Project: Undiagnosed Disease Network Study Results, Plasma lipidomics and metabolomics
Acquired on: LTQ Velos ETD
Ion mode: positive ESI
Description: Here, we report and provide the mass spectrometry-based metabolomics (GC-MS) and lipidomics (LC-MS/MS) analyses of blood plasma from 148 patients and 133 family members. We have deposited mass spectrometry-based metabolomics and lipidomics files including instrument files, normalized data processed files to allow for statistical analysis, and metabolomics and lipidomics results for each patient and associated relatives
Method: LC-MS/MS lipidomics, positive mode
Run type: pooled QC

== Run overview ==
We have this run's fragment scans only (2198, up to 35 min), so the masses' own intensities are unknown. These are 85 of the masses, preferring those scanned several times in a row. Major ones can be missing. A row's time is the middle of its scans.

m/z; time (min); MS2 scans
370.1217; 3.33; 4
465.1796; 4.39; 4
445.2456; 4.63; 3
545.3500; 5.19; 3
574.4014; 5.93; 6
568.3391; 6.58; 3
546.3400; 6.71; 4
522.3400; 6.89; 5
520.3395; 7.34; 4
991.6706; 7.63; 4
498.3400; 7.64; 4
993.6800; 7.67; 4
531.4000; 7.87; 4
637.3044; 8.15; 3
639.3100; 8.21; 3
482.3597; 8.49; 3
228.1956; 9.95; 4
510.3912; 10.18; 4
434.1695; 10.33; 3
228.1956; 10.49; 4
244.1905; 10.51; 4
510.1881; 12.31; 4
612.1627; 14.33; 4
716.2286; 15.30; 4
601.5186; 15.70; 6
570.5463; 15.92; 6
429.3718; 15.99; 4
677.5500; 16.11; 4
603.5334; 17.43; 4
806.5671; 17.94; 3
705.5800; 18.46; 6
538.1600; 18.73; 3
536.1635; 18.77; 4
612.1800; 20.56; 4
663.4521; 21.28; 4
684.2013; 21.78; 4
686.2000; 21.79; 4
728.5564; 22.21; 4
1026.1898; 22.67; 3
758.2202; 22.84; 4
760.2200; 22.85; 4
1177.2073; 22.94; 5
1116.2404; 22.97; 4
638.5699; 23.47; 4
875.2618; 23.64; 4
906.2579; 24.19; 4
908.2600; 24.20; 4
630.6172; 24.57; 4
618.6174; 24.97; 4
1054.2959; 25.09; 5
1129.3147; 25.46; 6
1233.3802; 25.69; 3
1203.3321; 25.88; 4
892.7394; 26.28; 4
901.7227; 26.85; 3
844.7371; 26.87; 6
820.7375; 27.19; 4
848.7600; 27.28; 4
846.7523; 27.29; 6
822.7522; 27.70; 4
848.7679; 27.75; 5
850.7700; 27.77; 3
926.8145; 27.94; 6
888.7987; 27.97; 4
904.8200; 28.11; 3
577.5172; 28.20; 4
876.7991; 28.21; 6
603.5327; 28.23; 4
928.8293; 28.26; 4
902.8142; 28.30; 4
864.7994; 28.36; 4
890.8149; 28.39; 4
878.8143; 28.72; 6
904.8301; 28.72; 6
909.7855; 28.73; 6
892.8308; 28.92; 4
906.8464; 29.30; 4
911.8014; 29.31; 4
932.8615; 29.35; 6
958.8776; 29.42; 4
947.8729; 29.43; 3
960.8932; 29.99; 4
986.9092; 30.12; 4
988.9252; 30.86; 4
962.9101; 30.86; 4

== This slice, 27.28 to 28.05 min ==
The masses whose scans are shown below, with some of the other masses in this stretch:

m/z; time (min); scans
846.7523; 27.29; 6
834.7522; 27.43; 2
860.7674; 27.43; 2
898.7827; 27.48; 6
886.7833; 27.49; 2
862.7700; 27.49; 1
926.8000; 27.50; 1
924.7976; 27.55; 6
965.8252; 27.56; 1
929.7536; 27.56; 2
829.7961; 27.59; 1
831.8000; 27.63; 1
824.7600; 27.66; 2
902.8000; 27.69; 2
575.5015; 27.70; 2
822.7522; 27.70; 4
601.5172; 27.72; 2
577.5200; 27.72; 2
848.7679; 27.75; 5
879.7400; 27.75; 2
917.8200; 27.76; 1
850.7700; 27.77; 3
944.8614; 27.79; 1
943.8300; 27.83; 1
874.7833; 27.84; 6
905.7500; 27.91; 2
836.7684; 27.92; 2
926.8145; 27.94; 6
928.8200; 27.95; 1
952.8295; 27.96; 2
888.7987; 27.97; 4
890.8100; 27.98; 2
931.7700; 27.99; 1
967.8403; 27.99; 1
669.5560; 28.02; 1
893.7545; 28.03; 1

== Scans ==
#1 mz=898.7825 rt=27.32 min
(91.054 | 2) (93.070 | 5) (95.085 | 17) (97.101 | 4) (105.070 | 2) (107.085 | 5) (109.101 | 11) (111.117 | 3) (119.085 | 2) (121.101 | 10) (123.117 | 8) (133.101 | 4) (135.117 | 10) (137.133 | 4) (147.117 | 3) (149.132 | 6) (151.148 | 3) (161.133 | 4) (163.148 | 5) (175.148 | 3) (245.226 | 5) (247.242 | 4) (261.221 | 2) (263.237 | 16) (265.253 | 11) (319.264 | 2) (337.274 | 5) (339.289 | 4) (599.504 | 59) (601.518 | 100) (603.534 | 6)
Level 3: TG 54:5 | C57H100O6 | [M+NH4]+.
Fragment ions: 93.070 C7H9+; 95.085 C7H11+; 97.101 C7H13+; 107.085 C8H11+; 109.101 C8H13+; 121.101 C9H13+; 123.117 C9H15+; 135.117 C10H15+; 149.132 C11H17+; 161.133 C12H17+; 163.148 C12H19+; 245.226 C18H29+; 263.237 C18H31O+; 265.253 C18H33O+; 337.274 C21H37O3+; 599.504 C39H67O4+; 601.518 C39H69O4+; 603.534 C39H71O4+

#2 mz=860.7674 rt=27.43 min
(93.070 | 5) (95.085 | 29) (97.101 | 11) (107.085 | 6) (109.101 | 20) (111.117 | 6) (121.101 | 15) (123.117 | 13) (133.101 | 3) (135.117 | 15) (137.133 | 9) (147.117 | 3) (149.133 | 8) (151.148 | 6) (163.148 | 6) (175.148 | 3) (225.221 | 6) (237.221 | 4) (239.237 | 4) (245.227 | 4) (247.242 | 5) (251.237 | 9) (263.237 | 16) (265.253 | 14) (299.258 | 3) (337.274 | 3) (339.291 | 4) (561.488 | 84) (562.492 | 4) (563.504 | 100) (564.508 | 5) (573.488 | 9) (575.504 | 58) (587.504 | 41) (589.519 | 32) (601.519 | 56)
[M+NH4]+ of TG 51:3, C54H98O6 (rule-based lipid annotation). Sum composition; the individual chains are not resolved.
Fragment ions: 93.070 C7H9+; 95.085 C7H11+; 97.101 C7H13+; 107.085 C8H11+; 109.101 C8H13+; 111.117 C8H15+; 121.101 C9H13+; 123.117 C9H15+; 135.117 C10H15+; 137.133 C10H17+; 149.133 C11H17+; 151.148 C11H19+; 163.148 C12H19+; 225.221 C15H29O+; 237.221 C16H29O+; 239.237 C16H31O+; 245.227 C18H29+; 247.242 C18H31+; 251.237 C17H31O+; 263.237 C18H31O+; 265.253 C18H33O+; 561.488 C36H65O4+; 563.504 C36H67O4+; 573.488 C37H65O4+; 575.504 C37H67O4+; 587.504 C38H67O4+; 589.519 C38H69O4+; 601.519 C39H69O4+

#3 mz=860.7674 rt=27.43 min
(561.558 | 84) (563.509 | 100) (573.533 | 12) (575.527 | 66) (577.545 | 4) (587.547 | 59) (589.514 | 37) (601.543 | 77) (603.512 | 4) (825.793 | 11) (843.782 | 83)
The ion is C54H102NO6+. Class: Glycerolipids. A better scan would help confirm this.
Fragment ions: 561.558 C38H73O2+; 575.527 C37H69NO3+•; 601.543 C39H71NO3+•

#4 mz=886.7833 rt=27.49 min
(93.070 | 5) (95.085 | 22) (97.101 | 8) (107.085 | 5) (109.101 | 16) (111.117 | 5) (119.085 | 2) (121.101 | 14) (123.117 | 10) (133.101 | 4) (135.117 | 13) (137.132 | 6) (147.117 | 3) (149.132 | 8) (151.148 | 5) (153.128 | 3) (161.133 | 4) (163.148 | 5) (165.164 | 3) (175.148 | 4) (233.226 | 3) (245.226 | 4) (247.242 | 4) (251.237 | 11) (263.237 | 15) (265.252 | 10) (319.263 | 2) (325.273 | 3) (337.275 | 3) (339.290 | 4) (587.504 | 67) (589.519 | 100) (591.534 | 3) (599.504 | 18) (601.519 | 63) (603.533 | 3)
[M+NH4]+ of TG 53:4, C56H100O6 (rule-based lipid annotation).
Fragment ions: 93.070 C7H9+; 95.085 C7H11+; 97.101 C7H13+; 107.085 C8H11+; 109.101 C8H13+; 111.117 C8H15+; 121.101 C9H13+; 123.117 C9H15+; 135.117 C10H15+; 137.132 C10H17+; 149.132 C11H17+; 151.148 C11H19+; 163.148 C12H19+; 251.237 C17H31O+; 263.237 C18H31O+; 265.252 C18H33O+; 339.290 C21H39O3+; 587.504 C38H67O4+; 589.519 C38H69O4+; 599.504 C39H67O4+; 601.519 C39H69O4+

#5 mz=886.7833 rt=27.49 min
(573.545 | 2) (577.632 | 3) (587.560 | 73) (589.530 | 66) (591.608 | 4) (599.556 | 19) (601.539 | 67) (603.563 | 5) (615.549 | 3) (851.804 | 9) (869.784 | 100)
The ion is C56H104NO6+. Class: Glycerolipids. A better scan would help confirm this.
Fragment ions: 587.560 C36H75O5+; 601.539 C36H73O6+; 869.784 C56H103NO5+•

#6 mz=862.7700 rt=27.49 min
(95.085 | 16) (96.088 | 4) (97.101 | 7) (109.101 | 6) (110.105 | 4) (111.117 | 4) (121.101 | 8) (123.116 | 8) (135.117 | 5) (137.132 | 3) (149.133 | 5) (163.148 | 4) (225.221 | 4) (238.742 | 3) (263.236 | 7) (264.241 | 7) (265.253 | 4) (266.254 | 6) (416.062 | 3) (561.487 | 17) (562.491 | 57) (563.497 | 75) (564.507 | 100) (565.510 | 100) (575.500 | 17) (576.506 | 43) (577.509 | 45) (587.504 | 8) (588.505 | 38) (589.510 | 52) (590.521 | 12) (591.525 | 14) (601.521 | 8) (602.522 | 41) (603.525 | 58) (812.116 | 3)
Fragments with one fitting formula: 123.116 C9H15+, 121.101 C9H13+, 109.101 C8H13+, 97.101 C7H13+, 95.085 C7H11+.

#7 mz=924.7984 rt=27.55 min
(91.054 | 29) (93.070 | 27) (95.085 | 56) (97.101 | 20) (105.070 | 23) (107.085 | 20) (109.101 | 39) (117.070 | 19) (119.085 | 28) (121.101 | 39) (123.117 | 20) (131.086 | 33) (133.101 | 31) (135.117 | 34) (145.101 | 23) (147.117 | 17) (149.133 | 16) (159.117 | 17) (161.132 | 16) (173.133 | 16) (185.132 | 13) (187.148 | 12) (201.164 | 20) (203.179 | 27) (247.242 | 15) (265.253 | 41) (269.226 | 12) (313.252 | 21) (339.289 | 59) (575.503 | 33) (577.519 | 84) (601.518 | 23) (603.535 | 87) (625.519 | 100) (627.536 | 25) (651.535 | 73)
[M+NH4]+ of TG 56:6, C59H102O6 (rule-based lipid annotation).
Fragment ions: 91.054 C7H7+; 93.070 C7H9+; 95.085 C7H11+; 97.101 C7H13+; 105.070 C8H9+; 107.085 C8H11+; 109.101 C8H13+; 117.070 C9H9+; 119.085 C9H11+; 121.101 C9H13+; 123.117 C9H15+; 131.086 C10H11+; 133.101 C10H13+; 135.117 C10H15+; 145.101 C11H13+; 147.117 C11H15+; 149.133 C11H17+; 159.117 C12H15+; 161.132 C12H17+; 173.133 C13H17+; 185.132 C14H17+; 187.148 C14H19+; 201.164 C15H21+; 203.179 C15H23+; 247.242 C18H31+; 265.253 C18H33O+; 269.226 C20H29+; 313.252 C22H33O+; 339.289 C21H39O3+; 575.503 C37H67O4+; 577.519 C37H69O4+; 601.518 C39H69O4+; 603.535 C39H71O4+; 625.519 C41H69O4+; 627.536 C41H71O4+; 651.535 C43H71O4+

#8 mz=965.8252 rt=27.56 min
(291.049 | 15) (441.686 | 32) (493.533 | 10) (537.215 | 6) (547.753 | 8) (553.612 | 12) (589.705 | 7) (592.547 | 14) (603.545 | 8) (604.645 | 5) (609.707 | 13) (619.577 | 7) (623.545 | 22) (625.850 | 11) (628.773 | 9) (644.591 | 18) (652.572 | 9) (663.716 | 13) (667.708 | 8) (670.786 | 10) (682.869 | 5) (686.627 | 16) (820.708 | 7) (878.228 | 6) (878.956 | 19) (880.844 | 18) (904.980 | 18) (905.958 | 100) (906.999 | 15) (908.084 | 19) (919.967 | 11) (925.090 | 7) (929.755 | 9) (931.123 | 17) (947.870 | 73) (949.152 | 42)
Ion formula probably C61H109N2O6+. This ion alone may not settle the call. Much of the strong signal is not assigned to this ion.

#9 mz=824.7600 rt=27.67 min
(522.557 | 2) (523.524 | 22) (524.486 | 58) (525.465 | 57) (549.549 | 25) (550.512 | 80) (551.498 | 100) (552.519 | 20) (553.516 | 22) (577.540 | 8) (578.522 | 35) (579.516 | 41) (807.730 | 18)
Ion formula probably C51H100NO6+. What was isolated is the M+2 isotope of that ion.

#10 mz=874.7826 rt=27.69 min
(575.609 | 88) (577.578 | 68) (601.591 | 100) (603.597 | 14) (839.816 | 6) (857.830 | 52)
The ion is C55H104NO6+. A better scan would help confirm this.
Fragment ions: 601.591 C41H77O2+

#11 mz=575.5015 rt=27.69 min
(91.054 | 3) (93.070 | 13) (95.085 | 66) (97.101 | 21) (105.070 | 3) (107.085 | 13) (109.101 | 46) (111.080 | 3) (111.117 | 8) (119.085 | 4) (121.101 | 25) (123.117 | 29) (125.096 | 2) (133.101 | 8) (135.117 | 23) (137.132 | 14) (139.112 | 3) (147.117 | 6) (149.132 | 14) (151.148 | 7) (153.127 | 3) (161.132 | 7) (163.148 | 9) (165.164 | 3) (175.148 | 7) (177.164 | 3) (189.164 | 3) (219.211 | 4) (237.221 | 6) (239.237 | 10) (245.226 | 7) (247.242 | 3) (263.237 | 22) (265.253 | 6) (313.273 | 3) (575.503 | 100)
The ion is C37H67O4+.
Fragment ions: 91.054 C7H7+; 93.070 C7H9+; 95.085 C7H11+; 97.101 C7H13+; 105.070 C8H9+; 107.085 C8H11+; 109.101 C8H13+; 111.080 C7H11O+; 111.117 C8H15+; 119.085 C9H11+; 121.101 C9H13+; 123.117 C9H15+; 133.101 C10H13+; 135.117 C10H15+; 137.132 C10H17+; 139.112 C9H15O+; 147.117 C11H15+; 149.132 C11H17+; 151.148 C11H19+; 153.127 C10H17O+; 161.132 C12H17+; 163.148 C12H19+; 165.164 C12H21+; 175.148 C13H19+; 177.164 C13H21+; 219.211 C16H27+; 237.221 C16H29O+; 239.237 C16H31O+; 245.226 C18H29+; 247.242 C18H31+; 263.237 C18H31O+; 265.253 C18H33O+; 313.273 C19H37O3+; 575.503 precursor

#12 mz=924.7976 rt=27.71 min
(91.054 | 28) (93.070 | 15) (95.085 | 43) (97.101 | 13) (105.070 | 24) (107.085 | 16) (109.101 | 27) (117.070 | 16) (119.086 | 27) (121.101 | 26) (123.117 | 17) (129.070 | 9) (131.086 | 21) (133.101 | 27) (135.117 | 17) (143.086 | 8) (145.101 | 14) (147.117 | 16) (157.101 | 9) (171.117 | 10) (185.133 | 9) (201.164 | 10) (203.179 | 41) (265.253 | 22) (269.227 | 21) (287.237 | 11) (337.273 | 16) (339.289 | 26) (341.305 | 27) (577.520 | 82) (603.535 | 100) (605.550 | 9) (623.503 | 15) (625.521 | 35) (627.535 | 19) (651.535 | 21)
[M+NH4]+ of TG 56:6, C59H102O6 (rule-based lipid annotation).
Fragment ions: 91.054 C7H7+; 93.070 C7H9+; 95.085 C7H11+; 97.101 C7H13+; 105.070 C8H9+; 107.085 C8H11+; 109.101 C8H13+; 117.070 C9H9+; 119.086 C9H11+; 121.101 C9H13+; 123.117 C9H15+; 129.070 C10H9+; 131.086 C10H11+; 133.101 C10H13+; 135.117 C10H15+; 143.086 C11H11+; 145.101 C11H13+; 147.117 C11H15+; 157.101 C12H13+; 171.117 C13H15+; 185.133 C14H17+; 201.164 C15H21+; 203.179 C15H23+; 265.253 C18H33O+; 269.227 C20H29+; 287.237 C20H31O+; 337.273 C21H37O3+; 339.289 C21H39O3+; 341.305 C21H41O3+; 577.520 C37H69O4+; 603.535 C39H71O4+; 605.550 C39H73O4+; 623.503 C41H67O4+; 625.521 C41H69O4+; 627.535 C41H71O4+; 651.535 C43H71O4+

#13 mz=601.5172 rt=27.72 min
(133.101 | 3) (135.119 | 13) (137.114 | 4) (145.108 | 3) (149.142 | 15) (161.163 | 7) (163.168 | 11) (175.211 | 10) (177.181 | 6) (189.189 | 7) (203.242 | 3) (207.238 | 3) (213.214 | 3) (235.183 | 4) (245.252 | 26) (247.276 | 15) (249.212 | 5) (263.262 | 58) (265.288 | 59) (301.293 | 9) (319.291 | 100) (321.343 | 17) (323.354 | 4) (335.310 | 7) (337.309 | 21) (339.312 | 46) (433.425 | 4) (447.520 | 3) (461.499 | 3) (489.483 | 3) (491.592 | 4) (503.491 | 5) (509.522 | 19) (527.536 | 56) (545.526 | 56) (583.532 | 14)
Ion formula probably C39H69O4+. A better scan would help confirm this.

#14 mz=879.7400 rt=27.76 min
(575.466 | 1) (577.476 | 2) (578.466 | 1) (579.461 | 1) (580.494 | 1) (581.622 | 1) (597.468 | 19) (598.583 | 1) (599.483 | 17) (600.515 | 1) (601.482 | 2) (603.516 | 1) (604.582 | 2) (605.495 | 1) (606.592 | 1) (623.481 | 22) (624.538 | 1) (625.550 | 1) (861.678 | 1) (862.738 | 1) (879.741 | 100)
The ion is C55H100NaO6+. A better scan would help confirm this.

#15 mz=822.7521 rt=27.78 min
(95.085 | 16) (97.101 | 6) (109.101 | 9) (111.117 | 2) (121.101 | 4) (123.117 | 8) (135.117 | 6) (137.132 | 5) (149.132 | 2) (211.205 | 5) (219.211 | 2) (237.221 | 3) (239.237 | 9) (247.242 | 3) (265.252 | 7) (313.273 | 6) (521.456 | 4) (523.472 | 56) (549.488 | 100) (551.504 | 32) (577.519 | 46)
triacylglycerol; TG 48:1; C51H96O6; [M+NH4]+.
Fragment ions: 95.085 C7H11+; 97.101 C7H13+; 109.101 C8H13+; 121.101 C9H13+; 123.117 C9H15+; 135.117 C10H15+; 137.132 C10H17+; 211.205 C14H27O+; 239.237 C16H31O+; 265.252 C18H33O+; 313.273 C19H37O3+; 521.456 C33H61O4+; 523.472 C33H63O4+; 549.488 C35H65O4+; 551.504 C35H67O4+; 577.519 C37H69O4+

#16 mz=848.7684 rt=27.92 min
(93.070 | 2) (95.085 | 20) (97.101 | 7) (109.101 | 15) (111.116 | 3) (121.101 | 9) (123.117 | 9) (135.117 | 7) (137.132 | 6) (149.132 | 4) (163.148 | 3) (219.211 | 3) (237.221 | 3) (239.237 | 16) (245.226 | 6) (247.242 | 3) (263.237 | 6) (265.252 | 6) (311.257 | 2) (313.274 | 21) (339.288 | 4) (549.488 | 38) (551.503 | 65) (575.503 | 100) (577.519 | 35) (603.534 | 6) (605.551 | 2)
[M+NH4]+ of TG 50:2, C53H98O6 (rule-based lipid annotation).
Fragment ions: 95.085 C7H11+; 97.101 C7H13+; 109.101 C8H13+; 121.101 C9H13+; 123.117 C9H15+; 135.117 C10H15+; 137.132 C10H17+; 239.237 C16H31O+; 245.226 C18H29+; 263.237 C18H31O+; 265.252 C18H33O+; 313.274 C19H37O3+; 549.488 C35H65O4+; 551.503 C35H67O4+; 575.503 C37H67O4+; 577.519 C37H69O4+; 603.534 C39H71O4+

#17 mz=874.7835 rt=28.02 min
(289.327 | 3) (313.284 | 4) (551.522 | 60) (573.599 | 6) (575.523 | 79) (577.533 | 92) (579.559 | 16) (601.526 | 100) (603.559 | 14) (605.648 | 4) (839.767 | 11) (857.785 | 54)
The ion is C55H104NO6+.
Fragment ions: 573.599 C40H77O+; 575.523 C34H71O6+; 603.559 C39H73NO3+•; 857.785 C55H103NO5+•

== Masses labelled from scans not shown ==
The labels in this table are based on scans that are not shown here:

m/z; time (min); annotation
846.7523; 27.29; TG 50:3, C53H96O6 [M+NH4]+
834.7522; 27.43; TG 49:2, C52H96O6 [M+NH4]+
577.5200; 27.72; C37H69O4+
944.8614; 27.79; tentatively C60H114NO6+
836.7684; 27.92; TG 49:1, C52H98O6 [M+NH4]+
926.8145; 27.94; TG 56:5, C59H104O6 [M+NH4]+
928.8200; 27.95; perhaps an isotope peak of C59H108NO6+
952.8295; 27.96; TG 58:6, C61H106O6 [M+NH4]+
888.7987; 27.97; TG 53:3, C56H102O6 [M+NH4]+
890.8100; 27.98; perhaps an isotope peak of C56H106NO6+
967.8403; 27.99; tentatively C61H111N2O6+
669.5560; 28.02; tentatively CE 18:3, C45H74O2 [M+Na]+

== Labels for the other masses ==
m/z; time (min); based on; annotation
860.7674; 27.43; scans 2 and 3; TG 51:3, C54H98O6 [M+NH4]+
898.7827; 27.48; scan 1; TG 54:5, C57H100O6 [M+NH4]+
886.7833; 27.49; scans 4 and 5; TG 53:4, C56H100O6 [M+NH4]+
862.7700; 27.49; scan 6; unassigned
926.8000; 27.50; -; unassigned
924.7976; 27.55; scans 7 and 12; TG 56:6, C59H102O6 [M+NH4]+
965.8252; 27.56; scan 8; tentatively C61H109N2O6+ (the spectrum may be mixed)
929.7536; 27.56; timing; probably [M+Na]+ of the molecule that gives 924.7976 (TG 56:6)
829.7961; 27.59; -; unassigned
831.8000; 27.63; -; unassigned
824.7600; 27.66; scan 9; perhaps an isotope peak of C51H100NO6+
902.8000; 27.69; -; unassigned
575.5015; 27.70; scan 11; C37H67O4+
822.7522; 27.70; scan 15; TG 48:1, C51H96O6 [M+NH4]+
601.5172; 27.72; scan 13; tentatively C39H69O4+
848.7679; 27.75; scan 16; TG 50:2, C53H98O6 [M+NH4]+
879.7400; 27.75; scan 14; probably C55H100NaO6+
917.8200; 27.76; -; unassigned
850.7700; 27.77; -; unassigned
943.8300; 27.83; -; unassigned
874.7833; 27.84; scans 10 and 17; probably C55H104NO6+
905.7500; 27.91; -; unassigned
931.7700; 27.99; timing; probably [M+Na]+ of the molecule that gives 926.8145 (TG 56:5)
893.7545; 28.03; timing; probably [M+Na]+ of the molecule that gives 888.7987 (TG 53:3)

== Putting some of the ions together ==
- At 27.55 min, 2 masses probably come from one molecule, TG 56:6 (C59H102O6): 924.7976 [M+NH4]+ and 929.7536 [M+Na]+.
- At 27.94 min, 2 masses probably come from one molecule, TG 56:5 (C59H104O6): 926.8145 [M+NH4]+ and 931.7700 [M+Na]+.
- At 27.97 min, 2 masses probably come from one molecule, TG 53:3 (C56H102O6): 888.7987 [M+NH4]+ and 893.7545 [M+Na]+.